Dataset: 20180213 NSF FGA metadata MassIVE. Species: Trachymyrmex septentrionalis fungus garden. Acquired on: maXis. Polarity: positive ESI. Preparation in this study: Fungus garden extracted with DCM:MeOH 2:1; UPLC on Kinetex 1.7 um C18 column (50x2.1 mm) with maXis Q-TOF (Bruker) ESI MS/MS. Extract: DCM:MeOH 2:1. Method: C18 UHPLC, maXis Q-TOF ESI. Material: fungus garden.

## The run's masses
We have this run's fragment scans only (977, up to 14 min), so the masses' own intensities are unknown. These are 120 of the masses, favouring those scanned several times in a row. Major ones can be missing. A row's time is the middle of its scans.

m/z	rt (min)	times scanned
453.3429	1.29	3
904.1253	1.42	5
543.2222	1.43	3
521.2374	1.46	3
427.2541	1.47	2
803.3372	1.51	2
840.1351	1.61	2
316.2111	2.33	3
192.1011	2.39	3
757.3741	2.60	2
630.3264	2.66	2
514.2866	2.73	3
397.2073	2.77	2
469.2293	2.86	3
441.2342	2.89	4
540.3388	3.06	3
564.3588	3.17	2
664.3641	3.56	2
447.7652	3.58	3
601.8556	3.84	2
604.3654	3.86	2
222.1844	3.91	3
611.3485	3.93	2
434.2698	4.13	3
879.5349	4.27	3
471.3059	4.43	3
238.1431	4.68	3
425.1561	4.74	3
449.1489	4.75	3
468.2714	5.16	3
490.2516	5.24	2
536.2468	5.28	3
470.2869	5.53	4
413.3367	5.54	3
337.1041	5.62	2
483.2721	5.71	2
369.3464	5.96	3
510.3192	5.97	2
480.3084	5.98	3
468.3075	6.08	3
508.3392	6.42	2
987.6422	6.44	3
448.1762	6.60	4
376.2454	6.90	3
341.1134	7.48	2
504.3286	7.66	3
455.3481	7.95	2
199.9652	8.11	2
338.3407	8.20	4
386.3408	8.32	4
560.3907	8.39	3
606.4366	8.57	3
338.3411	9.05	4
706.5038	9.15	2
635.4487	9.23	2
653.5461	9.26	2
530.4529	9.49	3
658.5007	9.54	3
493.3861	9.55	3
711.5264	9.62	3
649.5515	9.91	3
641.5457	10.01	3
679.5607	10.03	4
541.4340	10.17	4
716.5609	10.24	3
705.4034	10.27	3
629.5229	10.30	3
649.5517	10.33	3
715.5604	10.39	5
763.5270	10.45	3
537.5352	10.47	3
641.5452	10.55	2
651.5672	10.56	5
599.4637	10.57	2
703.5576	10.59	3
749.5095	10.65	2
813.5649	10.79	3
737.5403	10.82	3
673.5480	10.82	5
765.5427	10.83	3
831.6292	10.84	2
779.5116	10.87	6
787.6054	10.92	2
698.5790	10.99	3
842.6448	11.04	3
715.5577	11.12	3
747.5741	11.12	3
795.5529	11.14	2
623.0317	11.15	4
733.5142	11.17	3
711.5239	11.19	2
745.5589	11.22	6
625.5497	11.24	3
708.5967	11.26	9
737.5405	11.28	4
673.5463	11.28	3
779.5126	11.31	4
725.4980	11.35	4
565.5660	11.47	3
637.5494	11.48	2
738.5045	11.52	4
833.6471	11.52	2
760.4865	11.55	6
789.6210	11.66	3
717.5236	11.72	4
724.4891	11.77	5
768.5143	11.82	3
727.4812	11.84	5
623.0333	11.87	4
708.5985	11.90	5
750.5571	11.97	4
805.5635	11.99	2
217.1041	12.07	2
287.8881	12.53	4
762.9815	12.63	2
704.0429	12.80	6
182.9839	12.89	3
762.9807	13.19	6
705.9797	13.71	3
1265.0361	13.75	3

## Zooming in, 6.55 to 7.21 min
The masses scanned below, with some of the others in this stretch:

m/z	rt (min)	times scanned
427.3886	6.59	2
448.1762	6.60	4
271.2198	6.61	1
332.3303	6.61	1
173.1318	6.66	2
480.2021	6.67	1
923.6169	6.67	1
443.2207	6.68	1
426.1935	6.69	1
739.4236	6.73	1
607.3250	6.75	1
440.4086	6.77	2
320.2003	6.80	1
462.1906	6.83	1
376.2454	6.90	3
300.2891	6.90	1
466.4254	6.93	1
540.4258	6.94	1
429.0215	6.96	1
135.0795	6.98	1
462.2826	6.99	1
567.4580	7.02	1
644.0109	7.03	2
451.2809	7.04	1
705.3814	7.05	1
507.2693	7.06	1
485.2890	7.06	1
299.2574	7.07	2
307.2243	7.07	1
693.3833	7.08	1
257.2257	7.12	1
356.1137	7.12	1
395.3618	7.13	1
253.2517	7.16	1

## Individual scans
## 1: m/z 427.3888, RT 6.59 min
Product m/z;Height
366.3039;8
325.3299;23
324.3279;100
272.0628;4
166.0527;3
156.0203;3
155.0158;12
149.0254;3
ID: [M+H]+ of C25H50N2O3; a weak lead is carboxymethyl-dimethyl-[3-(octadecanoylamino)propyl]azanium, CCCCCCCCCCCCCCCCCC(=O)NCCC[N+](C)(C)CC(=O)[O-] or something close to it.
Peaks:
  324.3279 C21H42NO+ (C4H9NO2 lost)

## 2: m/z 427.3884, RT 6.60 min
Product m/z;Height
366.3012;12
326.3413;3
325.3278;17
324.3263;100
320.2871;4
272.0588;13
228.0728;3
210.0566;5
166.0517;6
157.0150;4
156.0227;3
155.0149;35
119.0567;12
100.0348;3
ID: Ion formula probably C25H51N2O3+.
Peaks:
  324.3263 C21H42NO+ (C4H9NO2 lost)
Ranked candidates for C25H50N2O3 [M+H]+:
  carboxymethyl-dimethyl-[3-(octadecanoylamino)propyl]azanium, CCCCCCCCCCCCCCCCCC(=O)NCCC[N+](C)(C)CC(=O)[O-], p=37%
  CC(C)CCCCCCCCCCCCCCC(=O)NCCC[N+](C)(C)CC(=O)[O-], p=4%
  none of these, p=59%

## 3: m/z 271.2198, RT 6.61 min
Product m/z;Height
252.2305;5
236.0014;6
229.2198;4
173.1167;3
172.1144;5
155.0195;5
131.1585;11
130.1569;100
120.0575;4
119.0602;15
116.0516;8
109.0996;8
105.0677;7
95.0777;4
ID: Ion formula probably C15H31N2S+. Some main peaks are unassigned, so the spectrum may be mixed.

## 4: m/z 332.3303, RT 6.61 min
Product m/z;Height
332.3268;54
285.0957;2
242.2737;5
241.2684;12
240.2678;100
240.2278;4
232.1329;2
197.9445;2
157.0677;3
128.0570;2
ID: Ranked ion formulas (unconfirmed): C23H42N+, score 0.09. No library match.

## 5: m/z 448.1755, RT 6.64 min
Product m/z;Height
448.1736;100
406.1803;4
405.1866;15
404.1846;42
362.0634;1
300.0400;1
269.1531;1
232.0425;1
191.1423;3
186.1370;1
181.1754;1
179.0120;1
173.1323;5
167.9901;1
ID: Mass differences fit CO2 to 404.1846. Low-mass fragments fit 173.1323 C13H17+. Formula: undetermined. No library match.

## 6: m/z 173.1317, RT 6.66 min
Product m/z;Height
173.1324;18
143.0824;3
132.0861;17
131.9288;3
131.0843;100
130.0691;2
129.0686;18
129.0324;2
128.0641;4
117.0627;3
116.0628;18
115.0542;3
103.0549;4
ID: Ion formula C13H17+; adduct and structure open.
Peaks:
  129.0686 C10H9+ (C3H8 lost)
  131.0843 C10H11+ (C3H6 lost)
  173.1324 C13H17+ (precursor)
Ranked candidates for C13H18O [M+H-H2O]+:
  4-(4-propan-2-ylphenyl)but-3-en-2-ol, CC(O)C=Cc1ccc(C(C)C)cc1, p=6%
  2-(5,6,7,8-tetrahydronaphthalen-2-yl)propan-2-ol, CC(C)(O)c1ccc2c(c1)CCCC2, p=5%
  none of these, p=89%

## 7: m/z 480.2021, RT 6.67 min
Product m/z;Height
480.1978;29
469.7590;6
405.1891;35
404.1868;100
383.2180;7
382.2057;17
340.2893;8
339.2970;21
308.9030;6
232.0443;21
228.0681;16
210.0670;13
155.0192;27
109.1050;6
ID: Ranked ion formulas (unconfirmed): C22H35NNaO7S+, score 0.10. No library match.

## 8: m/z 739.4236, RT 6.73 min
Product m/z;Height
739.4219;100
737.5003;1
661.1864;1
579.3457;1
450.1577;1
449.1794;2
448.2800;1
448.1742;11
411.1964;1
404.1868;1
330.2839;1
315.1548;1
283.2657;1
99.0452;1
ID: Low-mass fragments fit 99.0452 C5H7O2+. Formula: undetermined. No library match.

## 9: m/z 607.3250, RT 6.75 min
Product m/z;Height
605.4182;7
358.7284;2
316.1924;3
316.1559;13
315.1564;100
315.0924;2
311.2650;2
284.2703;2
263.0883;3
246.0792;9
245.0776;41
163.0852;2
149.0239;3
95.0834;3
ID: Ion formula C34H48NaO8+; adduct and structure open. Class: Benzene and substituted derivatives.
Peaks:
  245.0776 C12H14NaO4+

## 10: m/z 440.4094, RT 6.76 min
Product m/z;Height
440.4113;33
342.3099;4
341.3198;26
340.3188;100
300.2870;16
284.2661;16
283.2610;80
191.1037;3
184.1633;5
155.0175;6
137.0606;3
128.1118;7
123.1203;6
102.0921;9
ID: Likely formula C27H53NO3 ([M+H]+, ion C27H54NO3+). Class: Fatty Acyls.
Peaks:
  102.0921 C5H12NO+
  283.2610 C18H35O2+ (C9H19NO lost)
  300.2870 C18H38NO2+ (C9H16O lost)
  340.3188 C21H42NO2+ (C6H12O lost)
  440.4113 C27H54NO3+ (precursor)
Ranked candidates for C27H53NO3 [M+H]+:
  CCCCCCCCCCCCCCCC(=O)OCCN1C(C)(C)CC(O)CC1(C)C (in silico), p=21%
  none of these, p=79%

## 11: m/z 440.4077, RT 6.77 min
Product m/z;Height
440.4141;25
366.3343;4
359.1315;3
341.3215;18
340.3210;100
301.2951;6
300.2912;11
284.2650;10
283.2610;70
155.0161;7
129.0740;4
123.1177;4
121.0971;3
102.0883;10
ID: Likely formula C27H53NO3 ([M+H]+, ion C27H54NO3+). Class: Fatty Acyls. This scan alone may not settle the call.
Peaks:
  283.2610 C18H35O2+ (C9H19NO lost)
  300.2912 C18H38NO2+ (C9H16O lost)
  340.3210 C21H42NO2+ (C6H12O lost)
  366.3343 C23H44NO2+ (C4H10O lost)
  440.4141 C27H54NO3+ (precursor)
Ranked candidates for C27H53NO3 [M+H]+:
  CCCCCCCCCCCCCCCC(=O)OCCN1C(C)(C)CC(O)CC1(C)C (in silico), p=19%
  none of these, p=81%

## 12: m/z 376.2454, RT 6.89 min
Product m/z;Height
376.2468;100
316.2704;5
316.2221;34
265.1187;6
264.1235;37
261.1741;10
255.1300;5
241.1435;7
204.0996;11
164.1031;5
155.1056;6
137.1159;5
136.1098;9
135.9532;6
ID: Ion formula probably C20H35NNaO4+. This scan alone may not settle the call.
Peaks:
  136.1098 C7H15NNa+
  155.1056 C9H15O2+
  164.1031 C8H15NNaO+
  204.0996 C10H15NNaO2+ (C10H20O2 lost)
  241.1435 C13H21O4+ (C7H14NNa lost)
  316.2221 C18H31NNaO2+ (C2H4O2 lost)
  376.2468 C20H35NNaO4+ (precursor)

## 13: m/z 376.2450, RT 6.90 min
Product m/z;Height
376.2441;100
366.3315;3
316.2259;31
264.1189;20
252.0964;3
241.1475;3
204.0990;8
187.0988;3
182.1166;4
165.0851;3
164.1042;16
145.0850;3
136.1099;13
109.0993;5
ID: Ion formula probably C20H35NNaO4+.
Peaks:
  136.1099 C7H15NNa+
  145.0850 C7H13O3+
  164.1042 C8H15NNaO+
  182.1166 C10H16NO2+ (C10H19NaO2 lost)
  204.0990 C10H15NNaO2+ (C10H20O2 lost)
  264.1189 C12H19NNaO4+ (C8H16 lost)
  376.2441 C20H35NNaO4+ (precursor)

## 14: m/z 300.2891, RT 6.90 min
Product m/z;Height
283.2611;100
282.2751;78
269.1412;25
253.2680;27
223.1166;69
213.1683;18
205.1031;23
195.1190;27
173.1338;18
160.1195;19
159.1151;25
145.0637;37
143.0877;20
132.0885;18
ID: Ion formula C18H38NO2+; adduct and structure open. Some main peaks are unassigned, so the spectrum may be mixed.

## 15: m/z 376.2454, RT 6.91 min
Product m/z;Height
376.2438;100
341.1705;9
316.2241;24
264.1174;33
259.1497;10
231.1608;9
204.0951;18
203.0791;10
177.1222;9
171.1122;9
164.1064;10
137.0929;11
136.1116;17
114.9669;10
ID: Ion formula probably C20H35NNaO4+. This scan alone may not settle the call.

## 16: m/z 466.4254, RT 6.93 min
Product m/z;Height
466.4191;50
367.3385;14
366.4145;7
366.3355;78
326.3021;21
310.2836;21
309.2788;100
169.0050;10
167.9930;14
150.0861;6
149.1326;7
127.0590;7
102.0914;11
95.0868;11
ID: Likely formula C29H55NO3 ([M+H]+, ion C29H56NO3+).
Peaks:
  102.0914 C5H12NO+
  149.1326 C11H17+
  309.2788 C20H37O2+ (C9H19NO lost)
  326.3021 C20H40NO2+ (C9H16O lost)
  366.3355 C23H44NO2+ (C6H12O lost)
  466.4191 C29H56NO3+ (precursor)
Ranked candidates for C29H55NO3 [M+H]+:
  CCCCCCCCC=CCCCCCCCC(=O)OCCN1C(C)(C)CC(O)CC1(C)C (in silico), p=19%
  none of these, p=81%

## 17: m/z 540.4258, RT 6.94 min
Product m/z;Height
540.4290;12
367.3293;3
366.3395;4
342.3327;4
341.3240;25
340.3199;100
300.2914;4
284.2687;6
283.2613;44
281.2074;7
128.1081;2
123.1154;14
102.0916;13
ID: Likely formula C31H57NO6 ([M+H]+, ion C31H58NO6+). Class: Fatty Acyls.
Peaks:
  102.0916 C5H12NO+
  123.1154 C9H15+
  283.2613 C18H35O2+
  340.3199 C21H42NO2+
  540.4290 C31H58NO6+ (precursor)
Ranked candidates for C31H57NO6 [M+H]+:
  CCCCCCCCCCCCCCCC(=O)OCCN1C(C)(C)CC(OC(=O)CCC(=O)O)CC1(C)C (in silico), p=23%
  none of these, p=77%

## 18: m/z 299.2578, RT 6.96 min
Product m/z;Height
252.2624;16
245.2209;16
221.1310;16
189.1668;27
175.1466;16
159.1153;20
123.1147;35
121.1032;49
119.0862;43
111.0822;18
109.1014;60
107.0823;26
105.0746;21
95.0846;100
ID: Ion formula C18H35O3+; adduct and structure open. Some main peaks are unassigned, so the spectrum may be mixed.

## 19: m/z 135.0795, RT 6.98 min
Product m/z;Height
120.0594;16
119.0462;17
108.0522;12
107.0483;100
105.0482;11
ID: Ion formula probably C9H11O+.
Peaks:
  107.0483 C7H7O+ (C2H4 lost)
Ranked candidates for C9H10O [M+H]+:
  Chavicol, C=CCc1ccc(O)cc1, p=7%
  2-ethyl-5-methyl-7-oxabicyclo[4.1.0]hepta-1,3,5-triene, CCc1ccc(C)c2c1O2, p=4%
  none of these, p=89%

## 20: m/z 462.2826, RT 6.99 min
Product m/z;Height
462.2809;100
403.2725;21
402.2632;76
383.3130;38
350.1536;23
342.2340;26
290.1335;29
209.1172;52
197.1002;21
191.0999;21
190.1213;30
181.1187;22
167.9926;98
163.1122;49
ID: Mass differences fit C2H4O2 to 402.2632. Low-mass fragments fit 163.1122 C11H15O+. Formula: undetermined. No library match.

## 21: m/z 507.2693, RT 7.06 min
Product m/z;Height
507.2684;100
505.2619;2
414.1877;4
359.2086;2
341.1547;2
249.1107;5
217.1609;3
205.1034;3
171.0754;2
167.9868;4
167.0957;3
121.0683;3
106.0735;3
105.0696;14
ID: Ion formula probably C29H40NaO6+. This ion alone may not settle the call.

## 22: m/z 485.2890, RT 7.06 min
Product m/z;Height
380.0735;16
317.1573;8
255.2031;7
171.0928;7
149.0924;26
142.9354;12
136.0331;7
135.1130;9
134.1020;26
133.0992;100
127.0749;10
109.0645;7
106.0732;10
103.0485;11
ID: Ion formula probably C29H41O6+. This scan alone may not settle the call. Some main peaks are unassigned, so the spectrum may be mixed.

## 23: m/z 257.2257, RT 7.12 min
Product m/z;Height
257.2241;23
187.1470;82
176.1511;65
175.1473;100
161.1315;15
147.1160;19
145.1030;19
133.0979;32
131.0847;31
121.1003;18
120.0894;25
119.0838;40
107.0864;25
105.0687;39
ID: Ion formula C19H29+; adduct and structure open.
Peaks:
  105.0687 C8H9+ (C11H20 lost)
  107.0864 C8H11+ (C11H18 lost)
  121.1003 C9H13+ (C10H16 lost)
  131.0847 C10H11+ (C9H18 lost)
  147.1160 C11H15+ (C8H14 lost)
  161.1315 C12H17+ (C7H12 lost)
  175.1473 C13H19+ (C6H10 lost)
  187.1470 C14H19+ (C5H10 lost)
  257.2241 C19H29+ (precursor)

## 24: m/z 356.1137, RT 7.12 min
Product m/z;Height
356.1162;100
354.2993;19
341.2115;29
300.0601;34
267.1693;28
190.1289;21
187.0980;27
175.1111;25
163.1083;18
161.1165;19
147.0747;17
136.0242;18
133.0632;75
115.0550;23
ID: Low-mass fragments fit 147.0747 C5H11N2O3+, 115.0550 C9H7+. Formula: undetermined. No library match.

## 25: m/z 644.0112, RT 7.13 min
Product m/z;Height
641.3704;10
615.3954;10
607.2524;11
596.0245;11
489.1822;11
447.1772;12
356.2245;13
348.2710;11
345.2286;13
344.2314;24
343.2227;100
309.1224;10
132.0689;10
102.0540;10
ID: Low-mass fragments fit 102.0540 C4H8NO2+. Formula: undetermined. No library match.

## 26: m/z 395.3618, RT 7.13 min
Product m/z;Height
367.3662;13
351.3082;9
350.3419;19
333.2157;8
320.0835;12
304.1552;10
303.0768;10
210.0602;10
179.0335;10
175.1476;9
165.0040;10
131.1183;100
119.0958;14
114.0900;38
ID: Ion formula probably C24H47N2O2+.
Peaks:
  114.0900 C6H12NO+
  131.1183 C6H15N2O+
  175.1476 C13H19+
  350.3419 C23H44NO+ (CH3NO lost)
  367.3662 C23H47N2O+ (CO lost)

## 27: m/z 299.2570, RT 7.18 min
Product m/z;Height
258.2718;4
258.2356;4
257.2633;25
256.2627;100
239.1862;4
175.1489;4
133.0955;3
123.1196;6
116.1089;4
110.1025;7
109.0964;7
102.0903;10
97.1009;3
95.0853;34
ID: Ion formula probably C18H35O3+. This spectrum alone may not be enough to confirm it. Some main peaks are unassigned, so the spectrum may be mixed.

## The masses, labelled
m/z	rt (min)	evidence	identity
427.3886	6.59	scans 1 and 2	tentatively carboxymethyl-dimethyl-[3-(octadecanoylamino)propyl]azanium or an isomer, C25H50N2O3 [M+H]+, usually a lab contaminant
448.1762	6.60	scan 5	no label
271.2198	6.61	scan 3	tentatively C15H31N2S+ (the spectrum may be mixed)
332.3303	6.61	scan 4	no label
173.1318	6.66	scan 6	C13H17+
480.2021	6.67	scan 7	no label
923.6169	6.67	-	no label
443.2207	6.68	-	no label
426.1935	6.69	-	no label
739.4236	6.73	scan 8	no label
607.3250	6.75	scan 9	C34H48NaO8+
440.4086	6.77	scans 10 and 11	probably C27H53NO3 [M+H]+
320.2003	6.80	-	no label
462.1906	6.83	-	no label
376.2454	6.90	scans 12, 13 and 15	tentatively C20H35NNaO4+
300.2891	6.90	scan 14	probably C18H38NO2+ (the spectrum may be mixed)
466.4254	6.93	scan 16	probably C29H55NO3 [M+H]+
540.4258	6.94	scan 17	probably C31H57NO6 [M+H]+
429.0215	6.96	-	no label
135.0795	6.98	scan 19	tentatively C9H11O+
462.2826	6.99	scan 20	no label
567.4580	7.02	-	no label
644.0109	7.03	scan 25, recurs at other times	no label (perhaps background, or a peak's tail)
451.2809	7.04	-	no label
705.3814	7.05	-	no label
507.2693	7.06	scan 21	tentatively C29H40NaO6+
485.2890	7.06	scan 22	tentatively C29H41O6+ (the spectrum may be mixed)
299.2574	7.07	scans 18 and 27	probably C18H35O3+ (the spectrum may be mixed)
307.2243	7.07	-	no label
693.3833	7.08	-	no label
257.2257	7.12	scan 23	C19H29+
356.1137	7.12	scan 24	no label
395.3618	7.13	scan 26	tentatively C24H47N2O2+
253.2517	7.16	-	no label